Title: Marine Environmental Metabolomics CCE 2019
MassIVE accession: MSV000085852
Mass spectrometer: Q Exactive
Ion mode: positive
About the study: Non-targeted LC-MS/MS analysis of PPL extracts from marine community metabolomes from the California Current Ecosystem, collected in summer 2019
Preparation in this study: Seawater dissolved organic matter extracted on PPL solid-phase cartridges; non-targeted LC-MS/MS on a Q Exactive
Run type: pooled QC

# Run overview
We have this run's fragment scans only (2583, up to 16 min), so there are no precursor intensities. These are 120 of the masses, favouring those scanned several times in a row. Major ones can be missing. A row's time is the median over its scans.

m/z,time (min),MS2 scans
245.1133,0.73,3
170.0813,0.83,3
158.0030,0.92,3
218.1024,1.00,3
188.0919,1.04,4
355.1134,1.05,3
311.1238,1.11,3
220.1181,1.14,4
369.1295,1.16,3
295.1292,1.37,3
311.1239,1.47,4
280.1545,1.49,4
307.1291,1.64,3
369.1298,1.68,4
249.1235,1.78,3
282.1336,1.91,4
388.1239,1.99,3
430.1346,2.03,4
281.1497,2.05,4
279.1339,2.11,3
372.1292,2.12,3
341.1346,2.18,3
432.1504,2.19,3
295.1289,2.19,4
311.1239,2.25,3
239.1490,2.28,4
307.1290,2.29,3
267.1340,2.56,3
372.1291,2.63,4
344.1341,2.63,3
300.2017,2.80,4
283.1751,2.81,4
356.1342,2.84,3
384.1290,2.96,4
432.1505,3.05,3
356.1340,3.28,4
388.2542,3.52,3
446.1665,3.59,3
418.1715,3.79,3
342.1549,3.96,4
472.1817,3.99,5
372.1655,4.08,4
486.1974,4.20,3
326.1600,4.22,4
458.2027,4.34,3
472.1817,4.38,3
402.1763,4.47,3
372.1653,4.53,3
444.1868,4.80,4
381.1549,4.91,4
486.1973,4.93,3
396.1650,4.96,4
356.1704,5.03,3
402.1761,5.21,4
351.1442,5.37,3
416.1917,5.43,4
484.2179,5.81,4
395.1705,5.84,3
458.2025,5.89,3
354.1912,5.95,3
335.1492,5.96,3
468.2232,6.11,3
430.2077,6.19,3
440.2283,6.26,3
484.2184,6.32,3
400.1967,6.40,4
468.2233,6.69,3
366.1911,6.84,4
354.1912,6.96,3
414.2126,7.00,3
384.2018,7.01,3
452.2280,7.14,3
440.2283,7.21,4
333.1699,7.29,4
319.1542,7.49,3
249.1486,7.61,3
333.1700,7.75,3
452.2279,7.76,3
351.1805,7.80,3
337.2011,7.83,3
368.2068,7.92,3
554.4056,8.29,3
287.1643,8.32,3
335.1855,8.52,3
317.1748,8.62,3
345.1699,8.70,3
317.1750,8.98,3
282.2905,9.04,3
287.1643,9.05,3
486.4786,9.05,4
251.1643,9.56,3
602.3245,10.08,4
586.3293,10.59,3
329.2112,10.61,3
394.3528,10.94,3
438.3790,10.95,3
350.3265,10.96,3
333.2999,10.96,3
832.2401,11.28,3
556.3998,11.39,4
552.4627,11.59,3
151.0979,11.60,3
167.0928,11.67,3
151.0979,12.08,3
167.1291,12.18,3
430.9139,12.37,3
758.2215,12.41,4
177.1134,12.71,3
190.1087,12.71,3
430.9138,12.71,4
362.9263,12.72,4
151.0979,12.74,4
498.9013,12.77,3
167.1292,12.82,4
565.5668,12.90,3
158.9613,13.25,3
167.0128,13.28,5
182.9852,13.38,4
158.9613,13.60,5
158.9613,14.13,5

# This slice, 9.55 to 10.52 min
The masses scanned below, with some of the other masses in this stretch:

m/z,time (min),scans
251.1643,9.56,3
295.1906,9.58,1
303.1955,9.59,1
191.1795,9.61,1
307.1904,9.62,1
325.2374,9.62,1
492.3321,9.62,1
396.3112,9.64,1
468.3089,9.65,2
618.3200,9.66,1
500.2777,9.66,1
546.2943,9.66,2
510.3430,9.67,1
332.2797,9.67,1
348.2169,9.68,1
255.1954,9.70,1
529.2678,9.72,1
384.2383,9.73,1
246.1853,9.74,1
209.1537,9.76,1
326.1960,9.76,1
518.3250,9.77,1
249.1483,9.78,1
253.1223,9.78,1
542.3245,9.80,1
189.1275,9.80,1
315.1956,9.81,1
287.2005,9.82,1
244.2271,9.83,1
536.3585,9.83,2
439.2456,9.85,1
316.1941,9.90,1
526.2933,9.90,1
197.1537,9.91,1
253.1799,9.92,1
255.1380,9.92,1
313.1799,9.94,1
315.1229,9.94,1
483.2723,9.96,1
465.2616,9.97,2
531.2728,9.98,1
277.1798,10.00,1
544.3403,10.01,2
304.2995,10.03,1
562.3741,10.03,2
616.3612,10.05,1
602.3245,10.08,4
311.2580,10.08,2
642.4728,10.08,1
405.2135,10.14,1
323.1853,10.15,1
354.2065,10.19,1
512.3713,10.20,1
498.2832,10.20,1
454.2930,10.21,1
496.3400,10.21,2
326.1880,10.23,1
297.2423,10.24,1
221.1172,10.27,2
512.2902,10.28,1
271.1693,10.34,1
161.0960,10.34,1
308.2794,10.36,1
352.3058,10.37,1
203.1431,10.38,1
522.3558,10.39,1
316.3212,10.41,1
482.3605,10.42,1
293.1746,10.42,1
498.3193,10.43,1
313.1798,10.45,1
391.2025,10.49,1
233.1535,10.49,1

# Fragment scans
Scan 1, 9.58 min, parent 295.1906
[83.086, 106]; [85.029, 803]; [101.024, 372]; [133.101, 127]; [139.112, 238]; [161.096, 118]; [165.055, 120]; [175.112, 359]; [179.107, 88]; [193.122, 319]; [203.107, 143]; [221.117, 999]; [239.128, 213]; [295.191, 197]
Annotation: C17H27O4+; most likely C17H26O4 as [M+H]+. No structure assigned.
Fragment ions: 295.191: precursor; 221.117: C13H17O3+ loss of C4H10O; 193.122: C12H17O2+; 179.107: C11H15O2+; 175.112: C12H15O+; 165.055: C9H9O3+; 161.096: C11H13O+; 139.112: C9H15O+; 101.024: C4H5O3+; 85.029: C4H5O2+; 83.086: C6H11+

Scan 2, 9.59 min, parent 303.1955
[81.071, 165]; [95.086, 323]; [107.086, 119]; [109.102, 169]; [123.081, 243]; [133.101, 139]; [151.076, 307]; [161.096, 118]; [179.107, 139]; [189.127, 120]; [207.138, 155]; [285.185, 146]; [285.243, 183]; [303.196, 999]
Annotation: The ion is C19H27O3+.
Fragment ions: 303.196: precursor; 285.185: C19H25O2+ loss of H2O; 207.138: C13H19O2+ loss of C6H8O; 189.127: C13H17O+; 179.107: C11H15O2+; 161.096: C11H13O+; 151.076: C9H11O2+; 123.081: C8H11O+; 109.102: C8H13+; 107.086: C8H11+; 95.086: C7H11+; 81.071: C6H9+

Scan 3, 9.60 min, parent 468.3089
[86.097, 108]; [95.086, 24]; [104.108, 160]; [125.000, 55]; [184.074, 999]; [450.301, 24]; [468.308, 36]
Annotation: Fragments are those of a lysophosphatidylcholine. Mass fits LPC 14:0, C22H46NO7P, as [M+H]+.
Fragment ions: 468.308: precursor; 184.074: C5H15NO4P+; 125.000: C2H6O4P+; 104.108: C5H14NO+; 86.097: C5H12N+

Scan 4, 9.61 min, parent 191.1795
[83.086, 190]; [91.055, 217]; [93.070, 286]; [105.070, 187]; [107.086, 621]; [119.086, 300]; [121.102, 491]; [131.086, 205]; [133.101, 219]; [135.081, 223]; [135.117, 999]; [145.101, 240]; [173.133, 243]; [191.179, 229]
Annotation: The ion is C14H23+.
Fragment ions: 191.179: precursor; 135.117: C10H15+ loss of C4H8; 121.102: C9H13+ loss of C5H10; 119.086: C9H11+ loss of C5H12; 107.086: C8H11+ loss of C6H12; 105.070: C8H9+ loss of C6H14; 93.070: C7H9+ loss of C7H14; 91.055: C7H7+; 83.086: C6H11+

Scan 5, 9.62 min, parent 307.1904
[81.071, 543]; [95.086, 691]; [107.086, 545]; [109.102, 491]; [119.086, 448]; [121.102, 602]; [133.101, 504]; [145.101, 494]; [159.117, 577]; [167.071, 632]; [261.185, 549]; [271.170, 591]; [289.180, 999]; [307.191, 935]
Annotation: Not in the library, but it fragments like parthenolide (C=C1C(=O)OC2C1CCC(C)=CCCC1(C)OC21) offset by +58.0419 = +C3H6O. That gives C18H26O4 ([M+H]+). The scaffold is a hypothesis.
Fragment ions: 307.191: precursor; 289.180: C18H25O3+ loss of H2O; 271.170: C18H23O2+ loss of 2 H2O; 261.185: C17H25O2+ loss of CH2O2; 159.117: C12H15+; 121.102: C9H13+; 119.086: C9H11+; 109.102: C8H13+; 107.086: C8H11+; 95.086: C7H11+; 81.071: C6H9+

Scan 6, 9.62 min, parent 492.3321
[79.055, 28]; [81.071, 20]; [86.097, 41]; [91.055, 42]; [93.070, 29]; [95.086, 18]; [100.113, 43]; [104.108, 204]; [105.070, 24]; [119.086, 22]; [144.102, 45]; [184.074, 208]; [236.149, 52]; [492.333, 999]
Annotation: Level 3: LDGTS 18:5 | C28H45NO6 | [M+H]+. The chain is known only by its carbons and double bonds.
Fragment ions: 492.333: precursor; 236.149: C10H22NO5+; 144.102: C7H14NO2+; 119.086: C9H11+; 105.070: C8H9+; 100.113: C6H14N+; 95.086: C7H11+; 93.070: C7H9+; 91.055: C7H7+; 81.071: C6H9+; 79.055: C6H7+

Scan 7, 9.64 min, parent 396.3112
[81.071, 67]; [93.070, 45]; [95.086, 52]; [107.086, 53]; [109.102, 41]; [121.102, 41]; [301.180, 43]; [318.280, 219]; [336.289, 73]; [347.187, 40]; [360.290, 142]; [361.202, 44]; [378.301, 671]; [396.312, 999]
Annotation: The ion is C23H42NO4+.
Fragment ions: 396.312: precursor; 378.301: C23H40NO3+ loss of H2O; 360.290: C23H38NO2+ loss of 2 H2O; 318.280: C21H36NO+ loss of C2H6O3; 121.102: C9H13+; 109.102: C8H13+; 107.086: C8H11+; 95.086: C7H11+; 93.070: C7H9+; 81.071: C6H9+

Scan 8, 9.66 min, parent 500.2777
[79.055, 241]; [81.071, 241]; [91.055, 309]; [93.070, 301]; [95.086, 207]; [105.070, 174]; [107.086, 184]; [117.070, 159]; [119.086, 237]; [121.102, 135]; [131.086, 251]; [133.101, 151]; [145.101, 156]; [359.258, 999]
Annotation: LPE 20:5, C25H42NO7P, [M+H]+; lysophosphatidylethanolamine by its class-specific fragments.
Fragment ions: 359.258: C23H35O3+; 131.086: C10H11+; 121.102: C9H13+; 119.086: C9H11+; 117.070: C9H9+; 107.086: C8H11+; 105.070: C8H9+; 95.086: C7H11+; 93.070: C7H9+; 91.055: C7H7+; 81.071: C6H9+; 79.055: C6H7+

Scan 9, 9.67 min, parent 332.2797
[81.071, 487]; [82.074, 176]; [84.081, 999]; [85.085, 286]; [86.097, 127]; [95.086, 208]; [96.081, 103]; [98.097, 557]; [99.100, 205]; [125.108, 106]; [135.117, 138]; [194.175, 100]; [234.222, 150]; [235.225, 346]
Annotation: The ion is C18H38NO4+.
Fragment ions: 234.222: C16H28N+; 135.117: C10H15+; 98.097: C6H12N+; 96.081: C6H10N+; 95.086: C7H11+; 86.097: C5H12N+; 84.081: C5H10N+; 81.071: C6H9+

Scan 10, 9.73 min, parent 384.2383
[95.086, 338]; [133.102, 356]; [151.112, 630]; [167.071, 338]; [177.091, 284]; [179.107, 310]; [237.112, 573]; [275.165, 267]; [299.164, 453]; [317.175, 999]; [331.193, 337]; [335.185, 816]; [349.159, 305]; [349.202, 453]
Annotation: C20H34NO6+; most likely C20H30O6 as [M+NH4]+. No structure assigned.
Fragment ions: 349.202: C20H29O5+ loss of H2O + NH3; 317.175: C19H25O4+; 275.165: C17H23O3+; 179.107: C11H15O2+; 177.091: C11H13O2+; 167.071: C9H11O3+; 151.112: C10H15O+; 95.086: C7H11+

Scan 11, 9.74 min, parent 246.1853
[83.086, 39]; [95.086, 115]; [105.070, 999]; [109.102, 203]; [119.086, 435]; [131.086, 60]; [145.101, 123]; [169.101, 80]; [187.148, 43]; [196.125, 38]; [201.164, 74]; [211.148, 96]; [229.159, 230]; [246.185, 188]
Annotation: The ion is C16H24NO+.
Fragment ions: 246.185: precursor; 229.159: C16H21O+ loss of NH3; 211.148: C16H19+ loss of H2O + NH3; 201.164: C15H21+ loss of CH3NO; 187.148: C14H19+ loss of C2H5NO; 169.101: C13H13+; 131.086: C10H11+; 119.086: C9H11+; 109.102: C8H13+; 105.070: C8H9+; 95.086: C7H11+

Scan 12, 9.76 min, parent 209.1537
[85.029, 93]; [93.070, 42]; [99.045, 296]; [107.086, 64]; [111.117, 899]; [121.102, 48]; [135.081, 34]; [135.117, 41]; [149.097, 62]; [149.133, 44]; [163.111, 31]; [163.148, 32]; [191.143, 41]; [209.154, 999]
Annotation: The ion is C13H21O2+.
Fragment ions: 209.154: precursor; 191.143: C13H19O+ loss of H2O; 149.133: C11H17+ loss of C2H4O2; 149.097: C10H13O+ loss of C3H8O; 135.117: C10H15+ loss of C3H6O2; 121.102: C9H13+ loss of C4H8O2; 111.117: C8H15+ loss of C5H6O2; 107.086: C8H11+; 99.045: C5H7O2+; 93.070: C7H9+; 85.029: C4H5O2+

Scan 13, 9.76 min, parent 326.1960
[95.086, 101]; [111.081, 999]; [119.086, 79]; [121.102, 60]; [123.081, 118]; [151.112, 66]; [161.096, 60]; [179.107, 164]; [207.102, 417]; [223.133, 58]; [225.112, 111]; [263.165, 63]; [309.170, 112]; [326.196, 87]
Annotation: Ion formula probably C17H28NO5+.
Fragment ions: 326.196: precursor; 309.170: C17H25O5+ loss of NH3; 263.165: C16H23O3+ loss of CH5NO2; 225.112: C12H17O4+; 223.133: C13H19O3+; 207.102: C12H15O3+; 179.107: C11H15O2+; 161.096: C11H13O+; 151.112: C10H15O+; 123.081: C8H11O+; 121.102: C9H13+; 119.086: C9H11+; 111.081: C7H11O+; 95.086: C7H11+

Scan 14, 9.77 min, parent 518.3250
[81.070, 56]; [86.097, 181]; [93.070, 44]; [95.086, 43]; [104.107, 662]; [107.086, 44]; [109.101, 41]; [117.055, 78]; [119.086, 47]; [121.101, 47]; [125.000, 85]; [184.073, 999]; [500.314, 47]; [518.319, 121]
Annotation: Lipid: LPC 18:3 (C26H48NO7P, [M+H]+).
Fragment ions: 500.314: C26H47NO6P+ loss of H2O; 184.073: C5H15NO4P+; 125.000: C2H6O4P+; 121.101: C9H13+; 119.086: C9H11+; 117.055: C5H9O3+; 109.101: C8H13+; 107.086: C8H11+; 104.107: C5H14NO+; 95.086: C7H11+; 93.070: C7H9+; 86.097: C5H12N+; 81.070: C6H9+

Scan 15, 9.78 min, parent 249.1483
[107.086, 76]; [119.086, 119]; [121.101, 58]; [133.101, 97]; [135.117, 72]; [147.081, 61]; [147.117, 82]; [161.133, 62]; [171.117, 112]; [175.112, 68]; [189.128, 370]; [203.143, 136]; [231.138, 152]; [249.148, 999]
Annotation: The ion is C15H21O3+.
Fragment ions: 249.148: precursor; 231.138: C15H19O2+ loss of H2O; 203.143: C14H19O+ loss of CH2O2; 189.128: C13H17O+ loss of C2H4O2; 175.112: C12H15O+ loss of C3H6O2; 171.117: C13H15+ loss of C2H6O3; 161.133: C12H17+ loss of C3H4O3; 147.117: C11H15+; 147.081: C10H11O+; 135.117: C10H15+; 121.101: C9H13+; 119.086: C9H11+; 107.086: C8H11+

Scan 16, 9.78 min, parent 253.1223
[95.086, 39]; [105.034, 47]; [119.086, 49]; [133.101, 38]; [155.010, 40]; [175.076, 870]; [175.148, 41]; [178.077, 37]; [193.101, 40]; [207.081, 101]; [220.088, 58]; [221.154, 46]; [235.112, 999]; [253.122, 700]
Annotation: C17H17O2+; most likely C17H16O2 as [M+H]+. No structure assigned.
Fragment ions: 253.122: precursor; 235.112: C17H15O+ loss of H2O; 207.081: C15H11O+ loss of C2H6O; 193.101: C15H13+ loss of C2H4O2; 175.076: C11H11O2+ loss of C6H6; 119.086: C9H11+; 105.034: C7H5O+

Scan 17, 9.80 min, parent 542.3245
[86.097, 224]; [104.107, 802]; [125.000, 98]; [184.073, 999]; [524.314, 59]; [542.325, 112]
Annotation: LPC 20:5, C28H48NO7P, [M+H]+; lysophosphatidylcholine by its class-specific fragments.
Fragment ions: 542.325: precursor; 524.314: C28H47NO6P+ loss of H2O; 184.073: C5H15NO4P+; 125.000: C2H6O4P+; 104.107: C5H14NO+; 86.097: C5H12N+

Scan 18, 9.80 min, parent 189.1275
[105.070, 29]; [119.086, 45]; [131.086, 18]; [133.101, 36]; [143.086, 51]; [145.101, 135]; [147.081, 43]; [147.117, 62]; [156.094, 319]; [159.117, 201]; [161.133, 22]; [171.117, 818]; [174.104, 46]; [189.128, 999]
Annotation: The ion is C13H17O+.
Fragment ions: 189.128: precursor; 171.117: C13H15+ loss of H2O; 159.117: C12H15+ loss of CH2O; 156.094: C12H12+•; 147.117: C11H15+ loss of C2H2O; 147.081: C10H11O+ loss of C3H6; 143.086: C11H11+ loss of C2H6O; 119.086: C9H11+ loss of C4H6O

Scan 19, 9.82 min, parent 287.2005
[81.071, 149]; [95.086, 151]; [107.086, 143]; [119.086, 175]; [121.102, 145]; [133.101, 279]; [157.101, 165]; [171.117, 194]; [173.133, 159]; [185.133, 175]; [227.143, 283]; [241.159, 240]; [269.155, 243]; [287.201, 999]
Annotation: The ion is C19H27O2+.
Fragment ions: 287.201: precursor; 241.159: C17H21O+ loss of C2H6O; 227.143: C16H19O+ loss of C3H8O; 185.133: C14H17+; 173.133: C13H17+; 171.117: C13H15+; 157.101: C12H13+; 121.102: C9H13+; 119.086: C9H11+; 107.086: C8H11+; 95.086: C7H11+; 81.071: C6H9+

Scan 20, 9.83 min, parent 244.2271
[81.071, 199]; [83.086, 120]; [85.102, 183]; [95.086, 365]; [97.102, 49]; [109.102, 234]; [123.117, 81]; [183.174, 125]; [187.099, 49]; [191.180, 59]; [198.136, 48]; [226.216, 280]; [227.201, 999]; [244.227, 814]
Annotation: The ion is C14H30NO2+. Likely class: Organonitrogen compounds.
Fragment ions: 244.227: precursor; 227.201: C14H27O2+ loss of NH3; 191.180: C14H23+ loss of 2 H2O + NH3; 183.174: C12H23O+ loss of C2H7NO; 123.117: C9H15+; 109.102: C8H13+; 97.102: C7H13+; 95.086: C7H11+; 85.102: C6H13+; 83.086: C6H11+; 81.071: C6H9+

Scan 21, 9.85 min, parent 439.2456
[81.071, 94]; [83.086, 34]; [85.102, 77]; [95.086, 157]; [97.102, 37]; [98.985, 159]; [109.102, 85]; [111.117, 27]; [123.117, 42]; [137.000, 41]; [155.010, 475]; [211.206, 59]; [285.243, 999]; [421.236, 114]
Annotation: The ion is C20H40O8P+. Likely class: Glycerophospholipids.
Fragment ions: 421.236: C20H38O7P+ loss of H2O; 285.243: C17H33O3+; 211.206: C14H27O+; 155.010: C3H8O5P+; 137.000: C3H6O4P+; 123.117: C9H15+; 109.102: C8H13+; 98.985: H4O4P+; 95.086: C7H11+; 85.102: C6H13+; 81.071: C6H9+

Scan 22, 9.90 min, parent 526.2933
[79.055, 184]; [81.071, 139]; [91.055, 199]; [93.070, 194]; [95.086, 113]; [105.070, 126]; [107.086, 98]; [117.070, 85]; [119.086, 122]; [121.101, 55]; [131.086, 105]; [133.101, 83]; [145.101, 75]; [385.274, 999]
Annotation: [M+H]+ of LPE 22:6, C27H44NO7P (rule-based lipid annotation).
Fragment ions: 131.086: C10H11+; 121.101: C9H13+; 119.086: C9H11+; 117.070: C9H9+; 107.086: C8H11+; 105.070: C8H9+; 95.086: C7H11+; 93.070: C7H9+; 91.055: C7H7+; 81.071: C6H9+; 79.055: C6H7+

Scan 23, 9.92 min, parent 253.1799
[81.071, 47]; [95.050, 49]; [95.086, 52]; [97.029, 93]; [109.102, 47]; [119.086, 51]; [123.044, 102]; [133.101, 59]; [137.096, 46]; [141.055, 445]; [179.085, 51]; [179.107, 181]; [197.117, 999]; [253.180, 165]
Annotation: The ion is C15H25O3+. Possibly formed in the source.
Fragment ions: 253.180: precursor; 197.117: C11H17O3+ loss of C4H8; 179.107: C11H15O2+ loss of C4H10O; 141.055: C7H9O3+; 137.096: C9H13O+; 123.044: C7H7O2+; 119.086: C9H11+; 109.102: C8H13+; 97.029: C5H5O2+; 95.086: C7H11+; 95.050: C6H7O+; 81.071: C6H9+

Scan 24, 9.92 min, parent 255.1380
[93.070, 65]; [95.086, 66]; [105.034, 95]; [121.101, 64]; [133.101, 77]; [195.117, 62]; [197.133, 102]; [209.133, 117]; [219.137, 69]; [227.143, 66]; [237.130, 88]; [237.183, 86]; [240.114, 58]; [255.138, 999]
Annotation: The ion is C17H19O2+.
Fragment ions: 255.138: precursor; 227.143: C16H19O+ loss of CO; 209.133: C16H17+ loss of CH2O2; 197.133: C15H17+ loss of C2H2O2; 195.117: C15H15+ loss of C2H4O2; 121.101: C9H13+; 105.034: C7H5O+; 95.086: C7H11+; 93.070: C7H9+

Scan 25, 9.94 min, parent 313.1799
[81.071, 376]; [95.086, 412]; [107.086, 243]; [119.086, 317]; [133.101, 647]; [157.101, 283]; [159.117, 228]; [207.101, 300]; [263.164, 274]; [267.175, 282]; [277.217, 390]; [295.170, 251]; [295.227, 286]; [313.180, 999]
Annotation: The ion is C20H25O3+.
Fragment ions: 313.180: precursor; 295.170: C20H23O2+ loss of H2O; 267.175: C19H23O+ loss of CH2O2; 159.117: C12H15+; 157.101: C12H13+; 119.086: C9H11+; 107.086: C8H11+; 95.086: C7H11+; 81.071: C6H9+

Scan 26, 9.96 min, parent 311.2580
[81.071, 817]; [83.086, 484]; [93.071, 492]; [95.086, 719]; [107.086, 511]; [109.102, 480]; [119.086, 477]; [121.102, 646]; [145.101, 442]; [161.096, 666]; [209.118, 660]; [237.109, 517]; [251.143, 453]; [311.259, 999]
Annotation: The ion is C19H35O3+. Possibly formed in the source.
Fragment ions: 311.259: precursor; 161.096: C11H13O+; 121.102: C9H13+; 119.086: C9H11+; 109.102: C8H13+; 107.086: C8H11+; 95.086: C7H11+; 93.071: C7H9+; 83.086: C6H11+; 81.071: C6H9+

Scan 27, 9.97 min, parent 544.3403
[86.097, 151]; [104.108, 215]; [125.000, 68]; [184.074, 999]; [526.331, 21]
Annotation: lysophosphatidylcholine; LPC 20:4; C28H50NO7P; [M+H]+. Double-bond position and branching are not determined.
Fragment ions: 184.074: C5H15NO4P+; 125.000: C2H6O4P+; 104.108: C5H14NO+; 86.097: C5H12N+

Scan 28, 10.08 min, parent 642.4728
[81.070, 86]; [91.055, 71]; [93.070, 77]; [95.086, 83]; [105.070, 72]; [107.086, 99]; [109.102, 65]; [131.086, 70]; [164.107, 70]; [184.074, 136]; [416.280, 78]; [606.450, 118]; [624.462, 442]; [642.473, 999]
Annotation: Formula only (level 4): C32H68NO9P, [M+H]+.
Fragment ions: 642.473: precursor; 624.462: C32H67NO8P+ loss of H2O; 606.450: C32H65NO7P+ loss of 2 H2O; 416.280: C18H43NO7P+; 184.074: C5H15NO4P+; 164.107: C10H14NO+; 131.086: C10H11+; 109.102: C8H13+; 107.086: C8H11+; 105.070: C8H9+; 95.086: C7H11+; 93.070: C7H9+; 91.055: C7H7+; 81.070: C6H9+

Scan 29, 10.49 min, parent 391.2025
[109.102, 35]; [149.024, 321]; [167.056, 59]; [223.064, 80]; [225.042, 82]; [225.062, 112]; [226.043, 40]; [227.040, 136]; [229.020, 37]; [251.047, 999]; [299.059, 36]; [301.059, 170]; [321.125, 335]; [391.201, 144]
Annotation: C22H32O4P+; most likely C22H31O4P as [M+H]+. No structure assigned. Likely class: Organic phosphoric acids and derivatives.
Fragment ions: 391.201: precursor; 321.125: C17H22O4P+ loss of C5H10; 251.047: C12H12O4P+

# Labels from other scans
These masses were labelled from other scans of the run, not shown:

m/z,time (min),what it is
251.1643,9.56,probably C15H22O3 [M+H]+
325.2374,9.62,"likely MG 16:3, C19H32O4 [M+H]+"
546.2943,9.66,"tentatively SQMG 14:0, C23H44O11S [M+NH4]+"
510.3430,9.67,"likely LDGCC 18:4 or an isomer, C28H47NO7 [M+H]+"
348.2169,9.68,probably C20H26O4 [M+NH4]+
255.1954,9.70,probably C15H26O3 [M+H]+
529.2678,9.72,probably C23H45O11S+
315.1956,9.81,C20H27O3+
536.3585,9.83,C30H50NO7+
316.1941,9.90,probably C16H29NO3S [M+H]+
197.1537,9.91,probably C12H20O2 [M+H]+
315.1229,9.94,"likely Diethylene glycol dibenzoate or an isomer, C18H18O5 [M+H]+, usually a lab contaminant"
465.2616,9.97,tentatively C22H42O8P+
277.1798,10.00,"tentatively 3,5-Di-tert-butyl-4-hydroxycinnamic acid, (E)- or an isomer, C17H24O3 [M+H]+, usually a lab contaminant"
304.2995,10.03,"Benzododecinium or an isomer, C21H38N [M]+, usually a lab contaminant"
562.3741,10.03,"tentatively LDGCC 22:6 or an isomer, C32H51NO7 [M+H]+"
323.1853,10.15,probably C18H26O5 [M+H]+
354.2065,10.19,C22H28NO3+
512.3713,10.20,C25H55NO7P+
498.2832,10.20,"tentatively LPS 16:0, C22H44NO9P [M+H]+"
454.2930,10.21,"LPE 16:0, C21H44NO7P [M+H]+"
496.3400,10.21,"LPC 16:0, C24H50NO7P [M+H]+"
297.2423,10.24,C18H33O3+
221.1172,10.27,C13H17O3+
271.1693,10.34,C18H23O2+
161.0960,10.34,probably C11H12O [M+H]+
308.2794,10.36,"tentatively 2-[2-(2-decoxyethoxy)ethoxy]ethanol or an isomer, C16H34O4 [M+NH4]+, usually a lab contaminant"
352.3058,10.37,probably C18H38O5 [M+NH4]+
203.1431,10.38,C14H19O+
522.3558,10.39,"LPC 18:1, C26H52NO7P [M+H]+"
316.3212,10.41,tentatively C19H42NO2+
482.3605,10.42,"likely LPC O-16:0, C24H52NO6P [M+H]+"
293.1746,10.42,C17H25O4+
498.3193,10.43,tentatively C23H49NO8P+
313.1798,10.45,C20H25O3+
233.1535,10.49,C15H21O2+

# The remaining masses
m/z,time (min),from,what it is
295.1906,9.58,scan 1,probably C17H26O4 [M+H]+
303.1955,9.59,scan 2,C19H27O3+
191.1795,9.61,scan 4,C14H23+
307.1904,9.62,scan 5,probably C18H26O4 [M+H]+
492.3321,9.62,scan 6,"LDGTS 18:5, C28H45NO6 [M+H]+"
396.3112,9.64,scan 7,C23H42NO4+
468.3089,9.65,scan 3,"LPC 14:0, C22H46NO7P [M+H]+"
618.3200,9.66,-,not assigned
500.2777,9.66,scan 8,"LPE 20:5, C25H42NO7P [M+H]+"
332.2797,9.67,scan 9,C18H38NO4+
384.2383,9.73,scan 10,probably C20H30O6 [M+NH4]+
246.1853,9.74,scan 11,C16H24NO+
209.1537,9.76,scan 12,C13H21O2+
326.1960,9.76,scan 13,tentatively C17H28NO5+
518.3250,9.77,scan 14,"LPC 18:3, C26H48NO7P [M+H]+"
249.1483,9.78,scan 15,C15H21O3+
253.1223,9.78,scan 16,probably C17H16O2 [M+H]+
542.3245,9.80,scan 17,"LPC 20:5, C28H48NO7P [M+H]+"
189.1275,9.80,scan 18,C13H17O+
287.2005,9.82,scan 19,C19H27O2+
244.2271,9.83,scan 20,C14H30NO2+
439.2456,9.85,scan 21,C20H40O8P+
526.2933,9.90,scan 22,"LPE 22:6, C27H44NO7P [M+H]+"
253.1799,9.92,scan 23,C15H25O3+
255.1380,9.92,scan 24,C17H19O2+
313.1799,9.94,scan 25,C20H25O3+
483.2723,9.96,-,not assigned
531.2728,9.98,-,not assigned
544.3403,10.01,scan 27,"LPC 20:4, C28H50NO7P [M+H]+"
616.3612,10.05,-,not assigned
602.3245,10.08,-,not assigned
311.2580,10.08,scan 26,C19H35O3+
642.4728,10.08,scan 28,probably C32H68NO9P [M+H]+
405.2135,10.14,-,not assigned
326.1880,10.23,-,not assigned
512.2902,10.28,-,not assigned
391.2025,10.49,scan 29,probably C22H31O4P [M+H]+